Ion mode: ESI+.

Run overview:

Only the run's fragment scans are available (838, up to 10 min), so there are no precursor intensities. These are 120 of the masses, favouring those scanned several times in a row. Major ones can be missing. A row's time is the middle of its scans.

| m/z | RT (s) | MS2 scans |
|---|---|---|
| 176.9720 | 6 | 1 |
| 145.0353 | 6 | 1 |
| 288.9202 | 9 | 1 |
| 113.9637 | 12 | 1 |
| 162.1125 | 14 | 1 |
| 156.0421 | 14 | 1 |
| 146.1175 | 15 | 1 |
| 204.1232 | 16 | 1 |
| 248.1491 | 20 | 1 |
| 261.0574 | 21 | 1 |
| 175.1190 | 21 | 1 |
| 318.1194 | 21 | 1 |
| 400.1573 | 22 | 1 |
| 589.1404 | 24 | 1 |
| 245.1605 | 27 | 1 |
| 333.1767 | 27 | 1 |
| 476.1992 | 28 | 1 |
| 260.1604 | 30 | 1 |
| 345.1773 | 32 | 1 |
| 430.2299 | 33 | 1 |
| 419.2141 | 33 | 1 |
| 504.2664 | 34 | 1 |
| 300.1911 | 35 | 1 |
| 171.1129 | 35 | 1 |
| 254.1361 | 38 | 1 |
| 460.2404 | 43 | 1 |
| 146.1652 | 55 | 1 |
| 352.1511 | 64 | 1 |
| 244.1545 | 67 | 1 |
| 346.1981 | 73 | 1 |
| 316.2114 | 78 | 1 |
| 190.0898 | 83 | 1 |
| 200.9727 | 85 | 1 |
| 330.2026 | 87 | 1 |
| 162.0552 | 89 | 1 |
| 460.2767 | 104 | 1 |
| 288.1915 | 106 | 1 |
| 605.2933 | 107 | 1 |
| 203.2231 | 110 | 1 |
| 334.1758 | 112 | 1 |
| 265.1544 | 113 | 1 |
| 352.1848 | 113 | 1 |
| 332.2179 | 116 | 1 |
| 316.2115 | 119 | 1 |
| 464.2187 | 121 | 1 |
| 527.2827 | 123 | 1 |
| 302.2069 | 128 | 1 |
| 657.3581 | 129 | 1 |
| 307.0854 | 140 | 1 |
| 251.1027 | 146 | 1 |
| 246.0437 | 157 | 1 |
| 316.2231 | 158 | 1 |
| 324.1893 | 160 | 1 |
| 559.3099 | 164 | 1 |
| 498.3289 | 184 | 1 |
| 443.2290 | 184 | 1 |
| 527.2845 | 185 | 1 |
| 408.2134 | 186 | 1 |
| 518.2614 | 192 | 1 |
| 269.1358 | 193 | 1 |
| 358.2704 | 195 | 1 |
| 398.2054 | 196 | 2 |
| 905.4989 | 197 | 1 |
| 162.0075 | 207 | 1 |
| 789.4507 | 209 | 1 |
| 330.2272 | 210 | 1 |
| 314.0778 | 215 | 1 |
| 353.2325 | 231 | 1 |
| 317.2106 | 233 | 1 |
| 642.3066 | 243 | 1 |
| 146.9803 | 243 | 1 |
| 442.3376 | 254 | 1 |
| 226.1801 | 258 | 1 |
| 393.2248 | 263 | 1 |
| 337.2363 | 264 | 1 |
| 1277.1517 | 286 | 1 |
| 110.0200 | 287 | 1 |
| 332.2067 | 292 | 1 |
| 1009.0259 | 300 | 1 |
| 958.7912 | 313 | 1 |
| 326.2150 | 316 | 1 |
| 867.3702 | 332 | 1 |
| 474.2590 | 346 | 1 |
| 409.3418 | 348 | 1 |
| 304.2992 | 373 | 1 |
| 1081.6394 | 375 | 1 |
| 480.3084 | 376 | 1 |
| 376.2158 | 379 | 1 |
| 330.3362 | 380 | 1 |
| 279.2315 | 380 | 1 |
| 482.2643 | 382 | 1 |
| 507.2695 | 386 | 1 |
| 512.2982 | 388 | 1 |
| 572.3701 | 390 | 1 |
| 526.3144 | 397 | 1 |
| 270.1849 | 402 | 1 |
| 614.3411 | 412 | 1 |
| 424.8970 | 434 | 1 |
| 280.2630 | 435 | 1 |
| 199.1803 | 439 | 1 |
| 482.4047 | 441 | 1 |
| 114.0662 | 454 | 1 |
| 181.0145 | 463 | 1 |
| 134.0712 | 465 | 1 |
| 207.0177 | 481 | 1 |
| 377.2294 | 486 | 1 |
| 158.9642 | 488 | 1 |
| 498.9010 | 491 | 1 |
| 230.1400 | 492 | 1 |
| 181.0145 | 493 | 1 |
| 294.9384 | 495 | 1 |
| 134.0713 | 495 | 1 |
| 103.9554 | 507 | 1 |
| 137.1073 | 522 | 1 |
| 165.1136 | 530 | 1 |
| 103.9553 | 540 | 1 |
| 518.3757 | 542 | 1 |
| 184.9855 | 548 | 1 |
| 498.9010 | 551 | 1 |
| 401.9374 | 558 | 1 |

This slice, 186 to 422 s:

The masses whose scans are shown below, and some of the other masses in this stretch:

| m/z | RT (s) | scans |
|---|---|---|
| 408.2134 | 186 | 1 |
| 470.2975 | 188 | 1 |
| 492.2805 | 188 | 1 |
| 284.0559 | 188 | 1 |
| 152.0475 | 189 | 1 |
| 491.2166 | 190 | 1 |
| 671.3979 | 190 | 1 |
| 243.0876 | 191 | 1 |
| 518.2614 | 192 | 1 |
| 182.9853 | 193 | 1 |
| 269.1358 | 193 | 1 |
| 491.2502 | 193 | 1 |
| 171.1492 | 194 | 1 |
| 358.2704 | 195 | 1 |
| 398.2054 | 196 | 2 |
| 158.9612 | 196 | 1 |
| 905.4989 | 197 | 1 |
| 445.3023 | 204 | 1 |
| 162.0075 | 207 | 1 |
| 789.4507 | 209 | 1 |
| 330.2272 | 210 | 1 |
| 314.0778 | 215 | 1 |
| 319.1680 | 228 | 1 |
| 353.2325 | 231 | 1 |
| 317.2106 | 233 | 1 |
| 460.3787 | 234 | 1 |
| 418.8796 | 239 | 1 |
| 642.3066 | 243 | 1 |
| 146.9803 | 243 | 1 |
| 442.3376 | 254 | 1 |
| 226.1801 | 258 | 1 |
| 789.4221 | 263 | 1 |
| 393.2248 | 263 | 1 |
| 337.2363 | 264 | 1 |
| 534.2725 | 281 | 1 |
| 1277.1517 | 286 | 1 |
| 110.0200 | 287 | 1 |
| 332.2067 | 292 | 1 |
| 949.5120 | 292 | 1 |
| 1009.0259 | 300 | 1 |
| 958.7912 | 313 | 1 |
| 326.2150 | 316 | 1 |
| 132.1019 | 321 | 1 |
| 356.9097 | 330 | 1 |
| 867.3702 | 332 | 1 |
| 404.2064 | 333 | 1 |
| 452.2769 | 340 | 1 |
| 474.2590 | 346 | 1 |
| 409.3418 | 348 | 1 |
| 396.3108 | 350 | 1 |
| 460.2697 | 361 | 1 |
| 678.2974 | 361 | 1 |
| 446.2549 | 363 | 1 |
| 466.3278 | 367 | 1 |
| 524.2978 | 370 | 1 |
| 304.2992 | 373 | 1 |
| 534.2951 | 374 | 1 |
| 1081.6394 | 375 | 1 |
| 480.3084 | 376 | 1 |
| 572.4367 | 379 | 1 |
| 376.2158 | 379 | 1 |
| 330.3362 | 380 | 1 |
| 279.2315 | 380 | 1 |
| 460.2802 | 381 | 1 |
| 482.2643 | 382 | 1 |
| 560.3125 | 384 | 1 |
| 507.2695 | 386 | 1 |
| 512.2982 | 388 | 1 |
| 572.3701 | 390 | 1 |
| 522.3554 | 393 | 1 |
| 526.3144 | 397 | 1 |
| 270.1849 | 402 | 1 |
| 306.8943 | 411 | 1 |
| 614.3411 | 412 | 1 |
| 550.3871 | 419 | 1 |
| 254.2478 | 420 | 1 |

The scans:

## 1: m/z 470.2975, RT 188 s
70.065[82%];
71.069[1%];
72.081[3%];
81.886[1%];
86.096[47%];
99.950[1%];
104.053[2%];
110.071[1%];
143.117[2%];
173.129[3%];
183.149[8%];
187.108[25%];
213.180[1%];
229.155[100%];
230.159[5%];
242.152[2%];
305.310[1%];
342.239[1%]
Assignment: Ion formula C22H40N5O6+; adduct and structure open. (p = 0.98). Class: Polypeptides.
Peak assignments:
  229.155 = C11H21N2O3+
  187.108 = C8H15N2O3+
  183.149 = C10H19N2O+
  86.096 = C5H12N+
  70.065 = C4H8N+

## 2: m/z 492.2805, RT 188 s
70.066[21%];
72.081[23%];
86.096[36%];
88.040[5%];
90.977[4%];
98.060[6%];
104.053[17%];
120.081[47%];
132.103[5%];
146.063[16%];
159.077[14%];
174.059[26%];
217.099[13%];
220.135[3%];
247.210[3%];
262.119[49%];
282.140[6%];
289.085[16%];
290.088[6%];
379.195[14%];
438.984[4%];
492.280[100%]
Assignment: C22H39N5NaO6+; most likely C22H39N5O6 as [M+Na]+. No structure assigned. (p = 0.90). Class: Polypeptides. This ion alone may not settle the call.
Peak assignments:
  492.280 = C22H39N5NaO6+ (precursor)
  379.195 = C16H28N4NaO5+
  282.140 = C8H20N5O6+
  262.119 = C13H16N3O3+
  159.077 = C6H11N2O3+
  132.103 = C6H14NO2+
  120.081 = C8H10N+
  98.060 = C5H8NO+
  88.040 = C3H6NO2+
  86.096 = C5H12N+
  72.081 = C4H10N+
  70.066 = C4H8N+

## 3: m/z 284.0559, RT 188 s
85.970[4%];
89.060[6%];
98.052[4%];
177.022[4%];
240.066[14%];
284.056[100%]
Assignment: C10H15NNaO5S+; most likely C10H15NO5S as [M+Na]+. No structure assigned. This scan alone may not settle the call. (p = 0.83).
Peak assignments:
  284.056 = C10H15NNaO5S+ (precursor)
  240.066 = C9H15NNaO3S+ loss of CO2
  177.022 = C6H9O4S+
  89.060 = C4H9O2+
  85.970 = C2NOS+

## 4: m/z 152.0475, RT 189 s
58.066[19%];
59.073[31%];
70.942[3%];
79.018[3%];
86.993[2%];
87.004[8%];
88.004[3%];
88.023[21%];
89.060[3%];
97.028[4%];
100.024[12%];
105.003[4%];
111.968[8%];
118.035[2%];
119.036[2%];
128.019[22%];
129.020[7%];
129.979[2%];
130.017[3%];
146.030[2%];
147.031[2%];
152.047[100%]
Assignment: Best ion formula, uncertain: C6H11KNO+. This ion alone may not settle the call.

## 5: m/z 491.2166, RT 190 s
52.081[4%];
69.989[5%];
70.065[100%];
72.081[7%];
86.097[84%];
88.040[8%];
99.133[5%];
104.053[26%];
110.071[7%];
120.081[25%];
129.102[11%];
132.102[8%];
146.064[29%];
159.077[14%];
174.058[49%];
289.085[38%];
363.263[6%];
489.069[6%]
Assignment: Fragments with one fitting formula: 159.077 C6H11N2O3+, 132.102 C6H14NO2+, 129.102 C6H13N2O+, 120.081 C8H10N+, 110.071 C5H8N3+, 88.040 C3H6NO2+, 86.097 C5H12N+, 72.081 C4H10N+, 70.065 C4H8N+. Possible markers: 120.081 (phenylalanine immonium), 86.097 (leucine or isoleucine immonium), 70.065 (proline immonium). Formula candidates: C20H35N4O8S+, score 0.23. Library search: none.

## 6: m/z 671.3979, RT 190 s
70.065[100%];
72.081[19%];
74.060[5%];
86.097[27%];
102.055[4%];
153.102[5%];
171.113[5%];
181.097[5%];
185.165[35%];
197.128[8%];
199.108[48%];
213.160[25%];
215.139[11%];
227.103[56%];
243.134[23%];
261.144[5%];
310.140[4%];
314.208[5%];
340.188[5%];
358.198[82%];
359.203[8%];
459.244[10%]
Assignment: C31H55N6O10+; most likely C31H54N6O10 as [M+H]+. No structure assigned. (p = 0.82).
Peak assignments:
  459.244 = C20H35N4O8+
  358.198 = C16H28N3O6+
  314.208 = C15H28N3O4+
  261.144 = C11H21N2O5+
  243.134 = C11H19N2O4+
  227.103 = C10H15N2O4+
  215.139 = C10H19N2O3+
  213.160 = C11H21N2O2+
  199.108 = C9H15N2O3+
  197.128 = C10H17N2O2+
  185.165 = C10H21N2O+
  181.097 = C9H13N2O2+
  171.113 = C8H15N2O2+
  153.102 = C8H13N2O+
  86.097 = C5H12N+
  74.060 = C3H8NO+
  72.081 = C4H10N+
  70.065 = C4H8N+

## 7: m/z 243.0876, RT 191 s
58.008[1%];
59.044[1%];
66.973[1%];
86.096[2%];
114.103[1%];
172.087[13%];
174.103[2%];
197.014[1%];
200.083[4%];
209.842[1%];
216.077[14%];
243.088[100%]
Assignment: Likely lumichrome, Cc1cc2nc3[nH]c(=O)[nH]c(=O)c3nc2cc1C or a close isomer (C12H10N4O2, [M+H]+). (p = 0.84). Class: Pteridines and derivatives. This scan alone may not settle the call.
Peak assignments:
  243.088 = C12H11N4O2+ (precursor)
  216.077 = C11H10N3O2+ loss of HCN
  172.087 = C10H10N3+ loss of C2HNO2
Ranked candidates for C12H10N4O2 [M+H]+:
  lumichrome, Cc1cc2nc3[nH]c(=O)[nH]c(=O)c3nc2cc1C (0.43)
  Cc1cc(C)c2nc3c(=O)[nH][nH]c(=O)c3nc2c1 (0.05)
  6,9-dimethyl-1H-benzo[g]pteridine-2,4-dione, Cc1ccc(C)c2nc3c(=O)[nH]c(=O)[nH]c3nc12 (0.05)
  none of these (0.47)

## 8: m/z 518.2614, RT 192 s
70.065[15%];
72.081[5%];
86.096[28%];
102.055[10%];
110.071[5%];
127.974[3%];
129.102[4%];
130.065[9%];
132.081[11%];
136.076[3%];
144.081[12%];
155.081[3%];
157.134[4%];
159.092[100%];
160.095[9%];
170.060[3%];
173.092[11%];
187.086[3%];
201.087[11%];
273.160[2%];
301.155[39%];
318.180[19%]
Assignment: Fragments with one fitting formula: 173.092 C7H13N2O3+, 159.092 C10H11N2+, 144.081 C10H10N+, 132.081 C9H10N+, 130.065 C9H8N+, 102.055 C4H8NO2+, 86.096 C5H12N+, 70.065 C4H8N+. Possible markers: 159.092 (tryptophan immonium), 86.096 (leucine or isoleucine immonium). Formula candidates: C25H36N5O7+, score 0.15. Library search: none.

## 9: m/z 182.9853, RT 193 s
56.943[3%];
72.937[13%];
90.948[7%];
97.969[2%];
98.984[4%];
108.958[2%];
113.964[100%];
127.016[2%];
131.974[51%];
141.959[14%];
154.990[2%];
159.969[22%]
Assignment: Likely inorganic or metal-containing ion. (p = 0.80)

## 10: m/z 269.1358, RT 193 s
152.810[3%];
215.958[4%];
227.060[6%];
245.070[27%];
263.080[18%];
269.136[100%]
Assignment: Best ion formula, uncertain: C12H22NaO5+. This ion alone may not settle the call.

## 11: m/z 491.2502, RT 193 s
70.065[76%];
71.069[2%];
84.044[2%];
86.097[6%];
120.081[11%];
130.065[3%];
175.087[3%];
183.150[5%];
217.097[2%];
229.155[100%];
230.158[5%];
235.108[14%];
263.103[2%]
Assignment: Ion formula C24H35N4O7+; adduct and structure open. (p = 1.00).
Peak assignments:
  235.108 = C12H15N2O3+
  229.155 = C11H21N2O3+
  183.150 = C10H19N2O+
  120.081 = C8H10N+
  86.097 = C5H12N+
  70.065 = C4H8N+

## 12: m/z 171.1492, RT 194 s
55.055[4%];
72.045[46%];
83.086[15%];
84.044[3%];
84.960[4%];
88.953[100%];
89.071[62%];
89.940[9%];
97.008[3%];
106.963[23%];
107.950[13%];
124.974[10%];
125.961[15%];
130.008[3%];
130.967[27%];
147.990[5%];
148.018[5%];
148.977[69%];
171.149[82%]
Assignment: C9H19N2O+; most likely C9H18N2O as [M+H]+. No structure assigned. Much of the strong signal is not assigned to this ion.

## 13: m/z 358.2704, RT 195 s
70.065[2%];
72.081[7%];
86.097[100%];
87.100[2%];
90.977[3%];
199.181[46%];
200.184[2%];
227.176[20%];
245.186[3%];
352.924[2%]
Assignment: C18H36N3O4+; most likely C18H35N3O4 as [M+H]+. No structure assigned. (p = 0.99).
Peak assignments:
  227.176 = C12H23N2O2+
  199.181 = C11H23N2O+
  86.097 = C5H12N+
  72.081 = C4H10N+
Ranked candidates for C18H35N3O4 [M+H]+:
  Leu-leu-leu, CC(C)CC(N)C(=O)NC(CC(C)C)C(=O)NC(CC(C)C)C(=O)O (0.15)
  Ile-Ile-Ile, CCC(C)C(N)C(=O)NC(C(=O)NC(C(=O)O)C(C)CC)C(C)CC (0.04)
  none of these (0.81)

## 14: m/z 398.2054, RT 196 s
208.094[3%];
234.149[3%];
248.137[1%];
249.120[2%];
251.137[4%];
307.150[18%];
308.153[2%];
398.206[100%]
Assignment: Formula candidates: C20H29N3NaO4+, score 0.10. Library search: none.

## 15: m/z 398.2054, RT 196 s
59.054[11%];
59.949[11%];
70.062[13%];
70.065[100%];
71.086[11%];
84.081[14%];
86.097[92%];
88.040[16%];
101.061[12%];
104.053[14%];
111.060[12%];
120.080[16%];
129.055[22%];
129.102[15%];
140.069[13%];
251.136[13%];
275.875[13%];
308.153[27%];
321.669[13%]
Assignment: Fragments with one fitting formula: 129.102 C6H13N2O+, 129.055 C6H9O3+, 120.080 C8H10N+, 88.040 C3H6NO2+, 86.097 C5H12N+, 84.081 C5H10N+, 71.086 C5H11+, 70.065 C4H8N+. Possible markers: 120.080 (phenylalanine immonium), 86.097 (leucine or isoleucine immonium), 70.065 (proline immonium). No confident formula. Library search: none.

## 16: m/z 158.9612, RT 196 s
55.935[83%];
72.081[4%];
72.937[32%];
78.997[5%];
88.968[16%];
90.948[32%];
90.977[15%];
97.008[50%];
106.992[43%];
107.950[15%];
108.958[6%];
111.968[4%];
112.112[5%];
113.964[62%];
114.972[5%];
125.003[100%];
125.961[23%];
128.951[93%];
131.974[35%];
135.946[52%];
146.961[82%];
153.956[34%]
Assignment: Likely inorganic or metal-containing ion. (p = 0.80)

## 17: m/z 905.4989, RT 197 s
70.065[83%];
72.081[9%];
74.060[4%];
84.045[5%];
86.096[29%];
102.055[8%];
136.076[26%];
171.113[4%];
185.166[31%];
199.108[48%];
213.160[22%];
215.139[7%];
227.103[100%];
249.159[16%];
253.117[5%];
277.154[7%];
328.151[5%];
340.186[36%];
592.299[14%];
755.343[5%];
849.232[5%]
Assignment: Fragments with one fitting formula: 136.076 C8H10NO+, 102.055 C4H8NO2+, 86.096 C5H12N+, 72.081 C4H10N+, 70.065 C4H8N+. Possible markers: 136.076 (tyrosine immonium), 86.096 (leucine or isoleucine immonium), 70.065 (proline immonium). No confident formula. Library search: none.

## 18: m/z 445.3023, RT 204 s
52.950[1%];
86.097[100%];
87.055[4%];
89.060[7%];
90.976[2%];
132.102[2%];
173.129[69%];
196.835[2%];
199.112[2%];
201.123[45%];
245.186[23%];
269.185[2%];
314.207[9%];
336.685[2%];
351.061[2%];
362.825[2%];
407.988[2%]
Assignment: C21H41N4O6+; most likely C21H40N4O6 as [M+H]+. No structure assigned. (p = 0.99).
Peak assignments:
  314.207 = C15H28N3O4+
  245.186 = C12H25N2O3+
  201.123 = C9H17N2O3+
  173.129 = C8H17N2O2+
  86.097 = C5H12N+

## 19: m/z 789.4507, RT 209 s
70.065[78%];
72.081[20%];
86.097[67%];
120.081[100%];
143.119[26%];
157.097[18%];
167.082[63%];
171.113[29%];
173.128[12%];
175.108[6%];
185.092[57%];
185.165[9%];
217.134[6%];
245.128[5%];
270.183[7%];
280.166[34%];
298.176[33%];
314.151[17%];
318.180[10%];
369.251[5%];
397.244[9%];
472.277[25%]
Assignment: C38H61N8O10+; most likely C38H60N8O10 as [M+H]+. No structure assigned. (p = 0.95). Class: Polypeptides.
Peak assignments:
  472.277 = C21H38N5O7+
  314.151 = C17H20N3O3+
  298.176 = C14H24N3O4+
  280.166 = C14H22N3O3+
  245.128 = C14H17N2O2+
  217.134 = C13H17N2O+
  185.165 = C10H21N2O+
  185.092 = C8H13N2O3+
  175.108 = C7H15N2O3+
  173.128 = C8H17N2O2+
  171.113 = C8H15N2O2+
  167.082 = C8H11N2O2+
  157.097 = C7H13N2O2+
  143.119 = C7H15N2O+
  120.081 = C8H10N+
  86.097 = C5H12N+
  72.081 = C4H10N+
  70.065 = C4H8N+

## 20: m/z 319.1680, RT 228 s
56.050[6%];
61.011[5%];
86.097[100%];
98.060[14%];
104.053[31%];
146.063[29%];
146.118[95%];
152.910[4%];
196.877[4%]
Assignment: C14H27N2O4S+; most likely C14H26N2O4S as [M+H]+. No structure assigned. (p = 0.99). Class: Carboxylic acids and derivatives.
Peak assignments:
  146.118 = C7H16NO2+
  146.063 = C6H12NOS+
  104.053 = C4H10NS+
  98.060 = C5H8NO+
  86.097 = C5H12N+
  61.011 = C2H5S+
  56.050 = C3H6N+
Ranked candidates for C14H26N2O4S [M+H]+:
  COC(=O)C(CC(C)C)NC(=O)C(CCSC)NC(C)=O (in silico) (0.20)
  none of these (0.80)

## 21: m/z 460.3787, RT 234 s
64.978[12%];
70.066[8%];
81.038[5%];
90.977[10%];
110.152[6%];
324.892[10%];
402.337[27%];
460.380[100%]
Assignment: C29H50NO3+; most likely C29H49NO3 as [M+H]+. No structure assigned.

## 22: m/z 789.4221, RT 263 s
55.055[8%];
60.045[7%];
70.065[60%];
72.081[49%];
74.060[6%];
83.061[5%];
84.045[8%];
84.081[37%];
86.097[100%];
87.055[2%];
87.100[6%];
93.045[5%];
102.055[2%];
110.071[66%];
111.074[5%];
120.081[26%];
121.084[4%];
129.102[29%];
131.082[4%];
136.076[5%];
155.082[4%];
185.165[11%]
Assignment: Fragments with one fitting formula: 129.102 C6H13N2O+, 120.081 C8H10N+, 110.071 C5H8N3+, 86.097 C5H12N+, 84.081 C5H10N+, 84.045 C4H6NO+, 83.061 C4H7N2+, 74.060 C3H8NO+, 72.081 C4H10N+, 70.065 C4H8N+, 60.045 C2H6NO+, 55.055 C4H7+. Possible markers: 120.081 (phenylalanine immonium), 110.071 (histidine immonium), 86.097 (leucine or isoleucine immonium). No confident formula. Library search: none.

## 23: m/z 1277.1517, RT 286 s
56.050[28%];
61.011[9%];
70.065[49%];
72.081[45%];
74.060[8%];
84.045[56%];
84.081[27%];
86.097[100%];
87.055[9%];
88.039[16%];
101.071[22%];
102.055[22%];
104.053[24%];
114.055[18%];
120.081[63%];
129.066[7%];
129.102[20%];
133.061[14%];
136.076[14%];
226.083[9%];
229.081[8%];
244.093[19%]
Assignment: Fragments with one fitting formula: 136.076 C8H10NO+, 129.102 C6H13N2O+, 129.066 C5H9N2O2+, 120.081 C8H10N+, 114.055 C5H8NO2+, 102.055 C4H8NO2+, 101.071 C4H9N2O+, 88.039 C3H6NO2+, 87.055 C3H7N2O+, 86.097 C5H12N+, 84.081 C5H10N+, 84.045 C4H6NO+, 74.060 C3H8NO+, 72.081 C4H10N+, 70.065 C4H8N+, 56.050 C3H6N+. Possible markers: 120.081 (phenylalanine immonium), 86.097 (leucine or isoleucine immonium), 84.081 (lysine or pipecolate immonium). No confident formula. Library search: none.

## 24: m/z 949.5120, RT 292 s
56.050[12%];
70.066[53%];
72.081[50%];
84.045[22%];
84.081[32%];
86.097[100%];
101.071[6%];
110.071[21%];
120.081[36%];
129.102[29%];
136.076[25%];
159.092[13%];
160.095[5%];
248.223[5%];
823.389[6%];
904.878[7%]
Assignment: Fragments with one fitting formula: 159.092 C10H11N2+, 136.076 C8H10NO+, 129.102 C6H13N2O+, 120.081 C8H10N+, 110.071 C5H8N3+, 101.071 C4H9N2O+, 86.097 C5H12N+, 84.081 C5H10N+, 84.045 C4H6NO+, 72.081 C4H10N+, 70.066 C4H8N+, 56.050 C3H6N+. Possible markers: 136.076 (tyrosine immonium), 120.081 (phenylalanine immonium), 110.071 (histidine immonium). No confident formula. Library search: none.

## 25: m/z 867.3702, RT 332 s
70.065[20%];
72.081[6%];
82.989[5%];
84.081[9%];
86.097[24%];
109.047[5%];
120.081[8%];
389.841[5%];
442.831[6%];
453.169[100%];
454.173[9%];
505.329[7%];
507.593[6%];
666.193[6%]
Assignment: Fragments with one fitting formula: 120.081 C8H10N+, 86.097 C5H12N+, 84.081 C5H10N+, 72.081 C4H10N+, 70.065 C4H8N+. Possible markers: 86.097 (leucine or isoleucine immonium), 70.065 (proline immonium). No confident formula. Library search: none.

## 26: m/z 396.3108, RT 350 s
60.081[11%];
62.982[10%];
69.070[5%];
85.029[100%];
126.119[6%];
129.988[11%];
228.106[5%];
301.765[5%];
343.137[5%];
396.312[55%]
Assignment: Ion formula C23H42NO4+; adduct and structure open. (p = 0.97). Class: Fatty Acyls. This scan alone may not settle the call.
Peak assignments:
  396.312 = C23H42NO4+ (precursor)
  85.029 = C4H5O2+
  69.070 = C5H9+
  60.081 = C3H10N+

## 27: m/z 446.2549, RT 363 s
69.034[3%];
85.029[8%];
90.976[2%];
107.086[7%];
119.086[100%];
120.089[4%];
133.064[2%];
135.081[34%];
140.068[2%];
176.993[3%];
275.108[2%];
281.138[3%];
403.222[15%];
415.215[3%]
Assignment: C25H36NO6+; most likely C25H32O6 as [M+NH4]+. No structure assigned. (p = 0.88).
Peak assignments:
  135.081 = C9H11O+
  119.086 = C9H11+
  107.086 = C8H11+
  85.029 = C4H5O2+
Ranked candidates for C25H32O6 [M+NH4]+:
  Cc1ccc(C2OC(C(O)CO)C3OC(c4ccc(C)c(C)c4)OC(C)C3O2)cc1C (0.13)
  Cc1ccc(C2OC3COC(c4ccc(C(C)C)cc4)OC3C(C(O)CO)O2)cc1C (0.09)
  Cc1ccc(C2OCC3OC(c4ccc(C(C)C)cc4)OC(C(O)CO)C3O2)cc1C (0.05)
  none of these (0.73)

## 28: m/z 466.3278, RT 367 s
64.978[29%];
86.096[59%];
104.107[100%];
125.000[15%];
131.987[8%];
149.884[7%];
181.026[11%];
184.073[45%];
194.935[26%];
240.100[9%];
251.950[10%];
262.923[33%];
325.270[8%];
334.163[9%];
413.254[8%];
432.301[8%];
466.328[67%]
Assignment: A weak lead: LPC O-15:1, C23H48NO6P, [M+H]+. (p = 0.57).
Peak assignments:
  466.328 = C23H49NO6P+ (precursor)
  240.100 = C8H19NO5P+
  184.073 = C5H15NO4P+
  181.026 = C5H10O5P+
  125.000 = C2H6O4P+
  104.107 = C5H14NO+
  86.096 = C5H12N+

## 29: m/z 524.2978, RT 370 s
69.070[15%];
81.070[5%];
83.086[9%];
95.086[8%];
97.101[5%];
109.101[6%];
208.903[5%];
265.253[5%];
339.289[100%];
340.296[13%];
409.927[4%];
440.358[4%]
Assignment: Ion formula C24H47NO9P+; adduct and structure open. (p = 0.99).
Peak assignments:
  339.289 = C21H39O3+
  265.253 = C18H33O+
  109.101 = C8H13+
  97.101 = C7H13+
  95.086 = C7H11+
  83.086 = C6H11+
  81.070 = C6H9+
  69.070 = C5H9+

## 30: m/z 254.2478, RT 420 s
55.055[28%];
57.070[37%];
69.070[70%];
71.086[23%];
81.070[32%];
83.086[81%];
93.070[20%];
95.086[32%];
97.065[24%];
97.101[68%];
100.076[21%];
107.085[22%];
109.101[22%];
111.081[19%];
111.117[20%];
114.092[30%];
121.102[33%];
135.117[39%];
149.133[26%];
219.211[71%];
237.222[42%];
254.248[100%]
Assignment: C16H32NO+; most likely C16H31NO as [M+H]+. No structure assigned. (p = 0.75). Class: Fatty Acyls.
Peak assignments:
  254.248 = C16H32NO+ (precursor)
  237.222 = C16H29O+ loss of NH3
  219.211 = C16H27+ loss of H2O + NH3
  135.117 = C10H15+
  121.102 = C9H13+
  114.092 = C6H12NO+
  111.117 = C8H15+
  111.081 = C7H11O+
  109.101 = C8H13+
  107.085 = C8H11+
  100.076 = C5H10NO+
  97.101 = C7H13+
  97.065 = C6H9O+
  95.086 = C7H11+
  93.070 = C7H9+
  83.086 = C6H11+
  81.070 = C6H9+
  71.086 = C5H11+
  69.070 = C5H9+
  57.070 = C4H9+
  55.055 = C4H7+

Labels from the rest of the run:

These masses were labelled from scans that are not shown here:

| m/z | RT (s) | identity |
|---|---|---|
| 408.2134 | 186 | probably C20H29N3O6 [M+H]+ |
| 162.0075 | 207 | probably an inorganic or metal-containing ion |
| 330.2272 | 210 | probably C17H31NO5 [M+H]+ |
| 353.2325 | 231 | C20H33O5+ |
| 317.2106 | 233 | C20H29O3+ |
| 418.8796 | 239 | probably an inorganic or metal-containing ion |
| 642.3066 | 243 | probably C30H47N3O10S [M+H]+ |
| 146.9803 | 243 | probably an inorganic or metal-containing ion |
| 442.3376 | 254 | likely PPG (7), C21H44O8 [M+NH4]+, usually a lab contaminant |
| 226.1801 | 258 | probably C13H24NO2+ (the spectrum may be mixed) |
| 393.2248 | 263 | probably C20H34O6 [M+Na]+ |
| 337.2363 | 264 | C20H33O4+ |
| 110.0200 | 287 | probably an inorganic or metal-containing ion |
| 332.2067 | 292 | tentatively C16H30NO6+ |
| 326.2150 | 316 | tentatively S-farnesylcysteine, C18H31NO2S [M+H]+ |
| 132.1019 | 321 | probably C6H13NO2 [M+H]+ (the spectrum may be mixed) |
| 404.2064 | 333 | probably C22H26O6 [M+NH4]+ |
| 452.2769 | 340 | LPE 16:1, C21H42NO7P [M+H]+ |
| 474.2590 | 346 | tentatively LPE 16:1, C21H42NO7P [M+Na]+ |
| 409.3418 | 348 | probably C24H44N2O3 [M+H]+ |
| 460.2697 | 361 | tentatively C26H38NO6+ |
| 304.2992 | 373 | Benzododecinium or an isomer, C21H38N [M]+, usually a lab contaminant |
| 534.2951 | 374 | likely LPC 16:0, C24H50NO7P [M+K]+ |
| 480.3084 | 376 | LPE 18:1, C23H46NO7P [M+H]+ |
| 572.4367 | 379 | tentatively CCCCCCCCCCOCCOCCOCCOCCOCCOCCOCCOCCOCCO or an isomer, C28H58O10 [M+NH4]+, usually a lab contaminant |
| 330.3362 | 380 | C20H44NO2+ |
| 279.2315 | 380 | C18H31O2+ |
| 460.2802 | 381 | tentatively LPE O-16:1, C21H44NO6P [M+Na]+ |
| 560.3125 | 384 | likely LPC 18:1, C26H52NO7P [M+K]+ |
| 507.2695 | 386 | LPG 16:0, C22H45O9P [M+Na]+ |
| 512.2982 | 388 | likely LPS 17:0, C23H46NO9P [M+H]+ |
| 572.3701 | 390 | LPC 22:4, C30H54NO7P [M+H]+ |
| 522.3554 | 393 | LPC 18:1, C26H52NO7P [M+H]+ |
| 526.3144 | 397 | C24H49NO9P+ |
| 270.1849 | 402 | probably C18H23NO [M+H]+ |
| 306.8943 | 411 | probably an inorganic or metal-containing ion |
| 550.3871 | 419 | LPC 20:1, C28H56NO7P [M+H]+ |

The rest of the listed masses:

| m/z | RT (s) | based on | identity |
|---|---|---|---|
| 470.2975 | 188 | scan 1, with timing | probably [M+H]+ of the molecule that gives 492.2805 (C22H39N5O6) |
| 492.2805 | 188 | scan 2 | probably C22H39N5O6 [M+Na]+ |
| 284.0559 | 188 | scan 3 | probably C10H15NO5S [M+Na]+ |
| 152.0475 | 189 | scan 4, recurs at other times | tentatively C6H11KNO+ (perhaps background, or a peak's tail) |
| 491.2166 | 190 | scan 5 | unknown |
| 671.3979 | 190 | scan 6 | probably C31H54N6O10 [M+H]+ |
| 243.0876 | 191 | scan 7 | likely lumichrome or an isomer, C12H10N4O2 [M+H]+ |
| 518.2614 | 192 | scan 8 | unknown |
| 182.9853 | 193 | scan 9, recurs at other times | probably an inorganic or metal-containing ion (perhaps background, or a peak's tail) |
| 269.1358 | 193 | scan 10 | tentatively C12H22NaO5+ |
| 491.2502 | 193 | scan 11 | C24H35N4O7+ |
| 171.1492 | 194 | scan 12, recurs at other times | probably C9H18N2O [M+H]+ (the spectrum may be mixed) (perhaps background, or a peak's tail) |
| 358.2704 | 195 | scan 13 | probably C18H35N3O4 [M+H]+ |
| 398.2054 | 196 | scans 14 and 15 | unknown |
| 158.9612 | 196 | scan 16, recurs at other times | probably an inorganic or metal-containing ion (perhaps background, or a peak's tail) |
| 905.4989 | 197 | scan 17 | unknown |
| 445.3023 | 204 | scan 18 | probably C21H40N4O6 [M+H]+ |
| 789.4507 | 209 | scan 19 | probably C38H60N8O10 [M+H]+ |
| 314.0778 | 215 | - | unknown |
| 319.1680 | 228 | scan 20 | probably C14H26N2O4S [M+H]+ |
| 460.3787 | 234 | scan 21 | probably C29H49NO3 [M+H]+ |
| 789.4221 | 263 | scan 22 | unknown |
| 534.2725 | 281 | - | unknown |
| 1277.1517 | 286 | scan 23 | unknown |
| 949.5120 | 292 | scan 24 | unknown |
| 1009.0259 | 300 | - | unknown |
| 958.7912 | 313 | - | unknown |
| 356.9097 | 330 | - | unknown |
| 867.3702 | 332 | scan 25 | unknown |
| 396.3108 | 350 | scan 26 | probably C23H42NO4+ |
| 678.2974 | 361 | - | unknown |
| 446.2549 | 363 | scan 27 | probably C25H32O6 [M+NH4]+ |
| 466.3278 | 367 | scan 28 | tentatively LPC O-15:1, C23H48NO6P [M+H]+ |
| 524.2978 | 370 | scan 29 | C24H47NO9P+ |
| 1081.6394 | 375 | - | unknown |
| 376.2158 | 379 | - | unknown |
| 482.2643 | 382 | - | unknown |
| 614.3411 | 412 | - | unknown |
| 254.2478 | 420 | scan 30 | probably C16H31NO [M+H]+ |

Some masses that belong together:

- At 188 s, 2 masses probably come from one molecule, C22H39N5O6: 492.2805 [M+Na]+ and 470.2975 [M+H]+.